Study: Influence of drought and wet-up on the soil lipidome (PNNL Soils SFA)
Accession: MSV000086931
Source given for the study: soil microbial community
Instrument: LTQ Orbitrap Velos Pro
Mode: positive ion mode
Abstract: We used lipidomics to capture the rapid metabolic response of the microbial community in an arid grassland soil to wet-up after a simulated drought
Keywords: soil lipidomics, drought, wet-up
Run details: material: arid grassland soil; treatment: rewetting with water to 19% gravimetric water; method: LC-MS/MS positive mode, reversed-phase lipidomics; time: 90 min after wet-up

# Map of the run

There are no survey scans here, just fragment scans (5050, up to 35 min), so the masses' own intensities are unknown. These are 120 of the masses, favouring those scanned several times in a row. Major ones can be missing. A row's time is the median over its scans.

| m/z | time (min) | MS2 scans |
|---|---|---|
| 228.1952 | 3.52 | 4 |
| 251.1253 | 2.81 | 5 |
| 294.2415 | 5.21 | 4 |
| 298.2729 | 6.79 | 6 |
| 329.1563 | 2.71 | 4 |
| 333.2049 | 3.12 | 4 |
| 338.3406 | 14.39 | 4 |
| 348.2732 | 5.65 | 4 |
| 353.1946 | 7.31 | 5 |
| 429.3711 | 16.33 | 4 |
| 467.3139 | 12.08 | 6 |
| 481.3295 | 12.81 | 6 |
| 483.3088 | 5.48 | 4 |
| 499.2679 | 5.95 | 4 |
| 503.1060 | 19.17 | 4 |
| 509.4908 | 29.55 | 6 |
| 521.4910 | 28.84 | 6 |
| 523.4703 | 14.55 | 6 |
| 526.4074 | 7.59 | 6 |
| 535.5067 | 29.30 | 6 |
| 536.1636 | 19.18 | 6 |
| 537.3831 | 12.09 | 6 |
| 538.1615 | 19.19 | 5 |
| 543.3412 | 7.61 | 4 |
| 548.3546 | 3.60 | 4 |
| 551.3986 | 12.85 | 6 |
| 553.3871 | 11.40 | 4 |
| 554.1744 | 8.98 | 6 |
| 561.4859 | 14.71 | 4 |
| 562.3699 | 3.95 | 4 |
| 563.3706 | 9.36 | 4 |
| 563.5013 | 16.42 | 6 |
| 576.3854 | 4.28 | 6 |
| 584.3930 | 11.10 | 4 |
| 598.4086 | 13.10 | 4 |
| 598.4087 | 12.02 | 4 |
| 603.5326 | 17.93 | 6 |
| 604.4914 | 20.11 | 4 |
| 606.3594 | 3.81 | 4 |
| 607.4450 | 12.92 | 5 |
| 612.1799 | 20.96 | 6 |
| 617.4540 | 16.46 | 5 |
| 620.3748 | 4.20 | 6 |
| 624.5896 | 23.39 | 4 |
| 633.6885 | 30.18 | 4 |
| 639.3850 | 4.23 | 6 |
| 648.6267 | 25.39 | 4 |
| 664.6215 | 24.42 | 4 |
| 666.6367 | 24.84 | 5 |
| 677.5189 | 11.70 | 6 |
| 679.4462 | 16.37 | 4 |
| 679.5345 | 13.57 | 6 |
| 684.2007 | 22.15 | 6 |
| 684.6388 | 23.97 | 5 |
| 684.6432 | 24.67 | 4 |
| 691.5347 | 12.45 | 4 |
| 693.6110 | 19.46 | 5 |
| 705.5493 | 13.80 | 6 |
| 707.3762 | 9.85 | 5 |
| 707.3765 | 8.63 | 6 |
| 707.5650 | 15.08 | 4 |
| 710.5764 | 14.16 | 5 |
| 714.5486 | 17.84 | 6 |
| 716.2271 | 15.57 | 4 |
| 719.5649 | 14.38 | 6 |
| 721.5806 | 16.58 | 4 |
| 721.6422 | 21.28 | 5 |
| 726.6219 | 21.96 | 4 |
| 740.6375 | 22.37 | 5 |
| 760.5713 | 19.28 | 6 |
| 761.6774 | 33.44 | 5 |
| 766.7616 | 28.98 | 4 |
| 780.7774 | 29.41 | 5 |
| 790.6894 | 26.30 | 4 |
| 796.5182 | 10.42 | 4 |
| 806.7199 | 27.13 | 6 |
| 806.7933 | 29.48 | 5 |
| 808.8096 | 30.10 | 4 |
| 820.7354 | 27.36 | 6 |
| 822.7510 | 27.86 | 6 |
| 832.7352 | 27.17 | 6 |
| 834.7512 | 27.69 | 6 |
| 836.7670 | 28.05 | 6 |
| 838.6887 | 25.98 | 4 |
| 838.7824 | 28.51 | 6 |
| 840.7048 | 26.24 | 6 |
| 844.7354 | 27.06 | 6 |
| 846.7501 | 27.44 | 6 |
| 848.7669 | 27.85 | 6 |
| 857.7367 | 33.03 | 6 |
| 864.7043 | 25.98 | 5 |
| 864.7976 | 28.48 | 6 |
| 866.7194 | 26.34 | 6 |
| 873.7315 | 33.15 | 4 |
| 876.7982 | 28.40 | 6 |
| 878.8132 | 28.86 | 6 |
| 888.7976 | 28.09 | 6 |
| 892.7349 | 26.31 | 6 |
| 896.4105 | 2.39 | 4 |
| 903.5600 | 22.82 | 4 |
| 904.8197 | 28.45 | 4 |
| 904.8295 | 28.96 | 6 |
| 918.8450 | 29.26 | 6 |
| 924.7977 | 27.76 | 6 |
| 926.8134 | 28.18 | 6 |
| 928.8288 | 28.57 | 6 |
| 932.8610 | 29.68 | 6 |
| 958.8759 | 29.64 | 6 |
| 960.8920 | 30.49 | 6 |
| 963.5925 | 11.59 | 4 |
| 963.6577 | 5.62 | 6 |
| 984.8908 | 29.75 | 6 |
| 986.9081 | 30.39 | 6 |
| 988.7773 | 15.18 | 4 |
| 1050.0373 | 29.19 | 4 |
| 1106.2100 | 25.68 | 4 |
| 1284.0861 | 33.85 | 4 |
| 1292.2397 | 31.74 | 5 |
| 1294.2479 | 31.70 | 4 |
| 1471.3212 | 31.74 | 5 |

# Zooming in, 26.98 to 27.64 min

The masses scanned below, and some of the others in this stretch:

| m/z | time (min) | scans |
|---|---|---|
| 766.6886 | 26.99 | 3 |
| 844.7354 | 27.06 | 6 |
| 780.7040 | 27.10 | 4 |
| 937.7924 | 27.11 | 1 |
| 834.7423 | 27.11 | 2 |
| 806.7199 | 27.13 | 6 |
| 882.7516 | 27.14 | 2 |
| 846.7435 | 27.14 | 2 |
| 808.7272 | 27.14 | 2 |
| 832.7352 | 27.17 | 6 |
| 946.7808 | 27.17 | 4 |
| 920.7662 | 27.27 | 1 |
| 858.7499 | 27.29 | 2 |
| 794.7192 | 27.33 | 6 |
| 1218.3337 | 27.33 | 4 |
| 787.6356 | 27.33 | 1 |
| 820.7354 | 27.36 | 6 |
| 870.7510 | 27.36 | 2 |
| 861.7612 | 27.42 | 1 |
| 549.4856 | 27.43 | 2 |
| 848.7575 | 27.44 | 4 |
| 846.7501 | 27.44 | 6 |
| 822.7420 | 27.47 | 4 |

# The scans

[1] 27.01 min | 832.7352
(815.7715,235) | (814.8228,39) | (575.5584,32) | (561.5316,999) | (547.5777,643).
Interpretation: Ion formula probably C52H98NO6+.

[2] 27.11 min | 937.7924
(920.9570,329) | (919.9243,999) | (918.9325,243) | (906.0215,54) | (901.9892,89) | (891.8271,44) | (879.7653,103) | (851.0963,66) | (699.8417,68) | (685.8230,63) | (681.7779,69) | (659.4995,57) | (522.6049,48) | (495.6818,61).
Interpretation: Ion formula probably C59H105N2O6+. This ion alone may not settle the call.

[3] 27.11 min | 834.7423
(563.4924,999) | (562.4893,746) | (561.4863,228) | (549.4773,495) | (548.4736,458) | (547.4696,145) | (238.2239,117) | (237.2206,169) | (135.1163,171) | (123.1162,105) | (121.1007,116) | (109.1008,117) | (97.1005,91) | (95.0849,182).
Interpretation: Ion formula probably C52H98NO6+. The selected precursor is its M+2 isotope peak.

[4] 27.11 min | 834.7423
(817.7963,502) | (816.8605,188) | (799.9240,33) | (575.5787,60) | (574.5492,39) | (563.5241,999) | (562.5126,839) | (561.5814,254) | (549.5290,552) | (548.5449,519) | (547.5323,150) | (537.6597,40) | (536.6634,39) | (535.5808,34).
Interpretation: Ion formula probably C52H98NO6+. The selected precursor is its M+2 isotope peak.

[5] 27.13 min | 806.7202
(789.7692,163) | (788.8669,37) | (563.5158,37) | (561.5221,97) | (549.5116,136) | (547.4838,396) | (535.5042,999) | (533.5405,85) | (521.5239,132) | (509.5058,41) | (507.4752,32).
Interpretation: Ion formula probably C50H96NO6+.

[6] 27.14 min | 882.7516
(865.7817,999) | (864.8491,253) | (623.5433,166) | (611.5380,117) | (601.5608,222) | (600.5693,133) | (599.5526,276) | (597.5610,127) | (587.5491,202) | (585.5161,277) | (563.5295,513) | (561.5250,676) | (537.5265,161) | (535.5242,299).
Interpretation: Ion formula probably C56H100NO6+.

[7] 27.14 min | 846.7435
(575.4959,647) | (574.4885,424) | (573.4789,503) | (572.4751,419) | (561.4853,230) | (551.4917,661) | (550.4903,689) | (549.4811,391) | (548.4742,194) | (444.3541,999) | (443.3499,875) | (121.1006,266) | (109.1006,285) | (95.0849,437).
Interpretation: Ion formula probably C53H98NO6+. The selected precursor is its M+2 isotope peak.

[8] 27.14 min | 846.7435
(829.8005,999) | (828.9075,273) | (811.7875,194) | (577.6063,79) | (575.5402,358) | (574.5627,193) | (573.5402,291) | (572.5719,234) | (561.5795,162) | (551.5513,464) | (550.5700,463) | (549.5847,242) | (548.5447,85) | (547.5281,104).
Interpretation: Ion formula probably C53H98NO6+. The selected precursor is its M+2 isotope peak.

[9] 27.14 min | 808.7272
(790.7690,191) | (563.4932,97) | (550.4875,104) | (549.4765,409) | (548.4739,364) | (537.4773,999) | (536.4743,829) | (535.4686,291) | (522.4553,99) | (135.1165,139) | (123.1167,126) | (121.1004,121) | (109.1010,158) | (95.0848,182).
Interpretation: Ion formula probably C50H96NO6+. The selected precursor is its M+2 isotope peak.

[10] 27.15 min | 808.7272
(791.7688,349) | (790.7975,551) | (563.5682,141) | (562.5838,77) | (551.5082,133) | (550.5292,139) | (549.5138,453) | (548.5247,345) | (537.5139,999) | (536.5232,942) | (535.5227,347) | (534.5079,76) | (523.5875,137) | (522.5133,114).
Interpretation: Ion formula probably C50H96NO6+. The selected precursor is its M+2 isotope peak.

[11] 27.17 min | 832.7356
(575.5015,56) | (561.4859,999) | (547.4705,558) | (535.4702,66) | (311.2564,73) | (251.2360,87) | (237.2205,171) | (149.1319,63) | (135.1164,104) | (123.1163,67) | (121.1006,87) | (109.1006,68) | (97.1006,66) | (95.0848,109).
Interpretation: [M+NH4]+ of TG 49:3, C52H94O6 (rule-based lipid annotation). Only the total of carbons and double bonds is known.

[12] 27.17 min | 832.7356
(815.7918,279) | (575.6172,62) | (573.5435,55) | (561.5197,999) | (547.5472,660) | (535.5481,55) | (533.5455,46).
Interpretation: Ion formula probably C52H98NO6+.

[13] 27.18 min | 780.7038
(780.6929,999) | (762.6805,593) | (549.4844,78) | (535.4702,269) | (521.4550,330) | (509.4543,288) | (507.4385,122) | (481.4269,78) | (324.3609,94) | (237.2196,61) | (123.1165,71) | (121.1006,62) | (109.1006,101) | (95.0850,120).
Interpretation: Assigned ions: 521.4550 C33H61O4+, 509.4543 C32H61O4+. triacylglycerol; TG 45:1; C48H90O6; [M+NH4]+.

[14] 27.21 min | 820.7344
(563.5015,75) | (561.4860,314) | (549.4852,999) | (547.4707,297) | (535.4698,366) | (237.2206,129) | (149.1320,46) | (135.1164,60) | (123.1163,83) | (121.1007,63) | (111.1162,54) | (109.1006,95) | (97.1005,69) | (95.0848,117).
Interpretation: Assigned product ions: 561.4860 C36H65O4+, 549.4852 C35H65O4+, 547.4707 C35H63O4+, 535.4698 C34H63O4+. [M+NH4]+ of TG 48:2, C51H94O6 (rule-based lipid annotation).

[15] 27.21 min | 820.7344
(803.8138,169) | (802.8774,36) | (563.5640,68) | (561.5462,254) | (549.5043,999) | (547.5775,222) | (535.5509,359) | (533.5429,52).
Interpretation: Ion formula probably C51H98NO6+. This scan alone may not settle the call.

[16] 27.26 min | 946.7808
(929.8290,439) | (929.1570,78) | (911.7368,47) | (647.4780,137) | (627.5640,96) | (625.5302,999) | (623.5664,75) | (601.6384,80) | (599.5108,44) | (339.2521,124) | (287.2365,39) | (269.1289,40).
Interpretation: Assigned ions: 625.5302 C45H69O+, 339.2521 C20H35O4+. Ion C61H104NO6+, likely [M+NH4]+ of C61H100O6; structure open. Class: Glycerolipids.

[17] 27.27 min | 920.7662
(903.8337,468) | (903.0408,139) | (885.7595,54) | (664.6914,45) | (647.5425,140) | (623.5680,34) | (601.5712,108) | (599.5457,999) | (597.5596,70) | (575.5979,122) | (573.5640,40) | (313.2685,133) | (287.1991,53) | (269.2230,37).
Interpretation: Peaks explained: 601.5712 C44H73+, 597.5596 C41H73O2+, 287.1991 C19H27O2+. Composition C59H102NO6+; not identified further. Class: Glycerolipids.

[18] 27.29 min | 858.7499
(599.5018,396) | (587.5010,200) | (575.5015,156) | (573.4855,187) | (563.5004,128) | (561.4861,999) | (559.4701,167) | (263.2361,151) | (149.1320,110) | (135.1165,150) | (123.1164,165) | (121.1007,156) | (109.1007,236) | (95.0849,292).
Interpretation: Level 3: TG 51:4 | C54H96O6 | [M+NH4]+.

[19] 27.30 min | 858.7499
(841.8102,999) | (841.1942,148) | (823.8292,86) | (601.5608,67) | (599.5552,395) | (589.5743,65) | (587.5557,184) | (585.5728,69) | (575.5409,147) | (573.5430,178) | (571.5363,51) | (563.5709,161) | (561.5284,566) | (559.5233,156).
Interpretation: Composition C54H100NO6+; not identified further. This scan alone may not settle the call.

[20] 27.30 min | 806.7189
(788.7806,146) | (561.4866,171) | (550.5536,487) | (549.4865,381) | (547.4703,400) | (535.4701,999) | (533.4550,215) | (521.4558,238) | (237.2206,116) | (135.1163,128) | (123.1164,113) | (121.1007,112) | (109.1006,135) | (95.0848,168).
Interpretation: Composition C50H96NO6+; not identified further. Class: Glycerolipids.

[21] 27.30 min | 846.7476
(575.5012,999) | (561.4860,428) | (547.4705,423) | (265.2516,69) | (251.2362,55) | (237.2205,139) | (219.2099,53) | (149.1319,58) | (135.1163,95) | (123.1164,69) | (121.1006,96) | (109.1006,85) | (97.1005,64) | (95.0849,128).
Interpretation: Assigned ions: 575.5012 C37H67O4+, 561.4860 C36H65O4+, 547.4705 C35H63O4+, 237.2205 C16H29O+. Lipid: TG 50:3 (C53H96O6, [M+NH4]+).

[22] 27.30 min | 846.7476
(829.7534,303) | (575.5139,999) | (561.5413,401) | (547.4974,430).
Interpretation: Ion formula probably C53H100NO6+. This scan alone may not settle the call.

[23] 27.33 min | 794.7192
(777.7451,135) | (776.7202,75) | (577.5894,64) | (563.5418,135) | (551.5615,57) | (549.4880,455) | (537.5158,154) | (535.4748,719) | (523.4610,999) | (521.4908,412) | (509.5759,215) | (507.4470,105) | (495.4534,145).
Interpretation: Composition C49H96NO6+; not identified further.

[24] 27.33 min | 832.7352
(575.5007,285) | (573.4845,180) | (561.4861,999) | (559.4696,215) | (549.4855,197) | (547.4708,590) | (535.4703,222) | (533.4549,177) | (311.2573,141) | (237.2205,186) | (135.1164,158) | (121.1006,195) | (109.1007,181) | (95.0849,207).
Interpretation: Fragment formulas: 575.5007 C37H67O4+, 561.4861 C36H65O4+, 559.4696 C36H63O4+, 547.4708 C35H63O4+, 535.4703 C34H63O4+, 95.0849 C7H11+. [M+NH4]+ of TG 49:3, C52H94O6 (rule-based lipid annotation).

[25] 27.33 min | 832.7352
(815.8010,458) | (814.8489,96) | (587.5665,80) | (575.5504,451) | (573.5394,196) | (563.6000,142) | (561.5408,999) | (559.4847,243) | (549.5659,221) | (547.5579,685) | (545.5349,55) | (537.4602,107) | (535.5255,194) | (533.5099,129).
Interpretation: Ion formula probably C52H98NO6+.

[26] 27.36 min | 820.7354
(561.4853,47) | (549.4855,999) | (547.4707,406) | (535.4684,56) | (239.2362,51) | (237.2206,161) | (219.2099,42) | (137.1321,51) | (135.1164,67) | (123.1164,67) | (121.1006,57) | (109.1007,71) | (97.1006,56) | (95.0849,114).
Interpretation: triacylglycerol; TG 48:2; C51H94O6; [M+NH4]+.

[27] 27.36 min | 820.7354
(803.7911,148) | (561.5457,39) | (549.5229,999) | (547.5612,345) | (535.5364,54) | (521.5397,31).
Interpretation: Ion C51H98NO6+, likely [M+NH4]+ of C51H94O6; structure open. Class: Glycerolipids.

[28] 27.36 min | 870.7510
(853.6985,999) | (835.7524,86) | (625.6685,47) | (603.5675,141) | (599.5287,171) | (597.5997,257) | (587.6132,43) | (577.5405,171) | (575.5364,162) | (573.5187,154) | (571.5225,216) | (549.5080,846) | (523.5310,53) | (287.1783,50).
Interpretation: Fragments: 603.5675 C40H75O3+, 575.5364 C38H71O3+, 287.1783 C22H23+. Ion formula probably C55H100NO6+.

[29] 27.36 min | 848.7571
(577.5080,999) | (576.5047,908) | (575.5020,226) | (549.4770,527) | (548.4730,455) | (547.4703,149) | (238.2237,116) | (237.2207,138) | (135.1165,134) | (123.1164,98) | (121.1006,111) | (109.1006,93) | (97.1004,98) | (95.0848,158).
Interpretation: Ion formula probably C53H100NO6+. The selected precursor is its M+2 isotope peak.

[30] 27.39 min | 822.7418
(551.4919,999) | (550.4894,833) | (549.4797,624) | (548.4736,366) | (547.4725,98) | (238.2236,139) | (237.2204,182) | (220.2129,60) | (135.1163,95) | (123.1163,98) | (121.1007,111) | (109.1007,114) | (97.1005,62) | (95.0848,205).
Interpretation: Ion formula probably C51H98NO6+. The selected precursor is its M+2 isotope peak.

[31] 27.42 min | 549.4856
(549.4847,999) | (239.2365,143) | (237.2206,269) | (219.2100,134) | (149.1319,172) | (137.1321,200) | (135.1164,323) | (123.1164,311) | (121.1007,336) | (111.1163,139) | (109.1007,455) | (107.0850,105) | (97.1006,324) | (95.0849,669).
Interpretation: Fragment formulas: 109.1007 C8H13+, 95.0849 C7H11+. Composition C35H65O4+; not identified further. Class: Glycerolipids.

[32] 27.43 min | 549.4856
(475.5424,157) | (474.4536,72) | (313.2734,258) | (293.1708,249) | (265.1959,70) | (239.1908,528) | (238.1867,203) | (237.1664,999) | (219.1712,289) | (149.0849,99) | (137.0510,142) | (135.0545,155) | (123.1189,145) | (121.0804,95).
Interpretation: Composition C35H65O4+; not identified further. This scan alone may not settle the call.

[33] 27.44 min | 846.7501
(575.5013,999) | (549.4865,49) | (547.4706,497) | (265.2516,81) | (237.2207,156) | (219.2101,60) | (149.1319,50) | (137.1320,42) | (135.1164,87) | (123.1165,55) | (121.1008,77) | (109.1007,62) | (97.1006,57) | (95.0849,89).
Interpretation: Level 3: TG 50:3 | C53H96O6 | [M+NH4]+.

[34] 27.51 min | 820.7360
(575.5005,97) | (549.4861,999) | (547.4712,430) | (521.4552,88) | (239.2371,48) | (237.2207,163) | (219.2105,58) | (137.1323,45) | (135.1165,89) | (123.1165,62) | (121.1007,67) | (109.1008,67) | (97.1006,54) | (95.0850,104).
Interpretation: Lipid: TG 48:2 (C51H94O6, [M+NH4]+).

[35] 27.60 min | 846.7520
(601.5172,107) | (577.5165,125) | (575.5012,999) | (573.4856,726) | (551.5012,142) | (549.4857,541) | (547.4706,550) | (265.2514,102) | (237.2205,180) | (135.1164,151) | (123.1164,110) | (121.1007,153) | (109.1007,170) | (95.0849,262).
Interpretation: triacylglycerol; TG 50:3; C53H96O6; [M+NH4]+.

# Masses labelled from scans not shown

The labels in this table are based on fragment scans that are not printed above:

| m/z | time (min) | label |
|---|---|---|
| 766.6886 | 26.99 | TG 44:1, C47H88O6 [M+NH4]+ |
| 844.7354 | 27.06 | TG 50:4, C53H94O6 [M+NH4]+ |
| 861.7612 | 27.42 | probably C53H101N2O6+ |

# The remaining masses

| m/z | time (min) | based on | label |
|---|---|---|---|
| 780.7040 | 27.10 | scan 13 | TG 45:1, C48H90O6 [M+NH4]+ |
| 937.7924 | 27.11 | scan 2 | tentatively C59H105N2O6+ |
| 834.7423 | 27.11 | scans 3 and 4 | perhaps an isotope peak of C52H98NO6+ |
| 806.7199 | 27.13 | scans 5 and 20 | tentatively C50H96NO6+ |
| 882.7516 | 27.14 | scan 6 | tentatively C56H100NO6+ |
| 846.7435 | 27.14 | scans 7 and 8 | perhaps an isotope peak of C53H98NO6+ |
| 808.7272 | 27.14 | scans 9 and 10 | perhaps an isotope peak of C50H96NO6+ |
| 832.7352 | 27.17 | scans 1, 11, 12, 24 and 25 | TG 49:3, C52H94O6 [M+NH4]+ |
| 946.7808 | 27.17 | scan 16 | probably C61H100O6 [M+NH4]+ |
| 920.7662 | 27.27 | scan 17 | C59H102NO6+ |
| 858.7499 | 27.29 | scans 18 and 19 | TG 51:4, C54H96O6 [M+NH4]+ |
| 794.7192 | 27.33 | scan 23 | probably C49H96NO6+ |
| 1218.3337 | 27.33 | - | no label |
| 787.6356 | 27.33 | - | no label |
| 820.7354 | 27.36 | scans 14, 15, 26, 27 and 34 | TG 48:2, C51H94O6 [M+NH4]+ |
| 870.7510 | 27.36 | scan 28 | tentatively C55H100NO6+ |
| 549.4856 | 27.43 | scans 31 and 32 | C35H65O4+ |
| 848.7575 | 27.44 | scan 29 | perhaps an isotope peak of C53H100NO6+ |
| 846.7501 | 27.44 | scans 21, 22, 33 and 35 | TG 50:3, C53H96O6 [M+NH4]+ |
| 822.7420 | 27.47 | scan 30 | perhaps an isotope peak of C51H98NO6+ |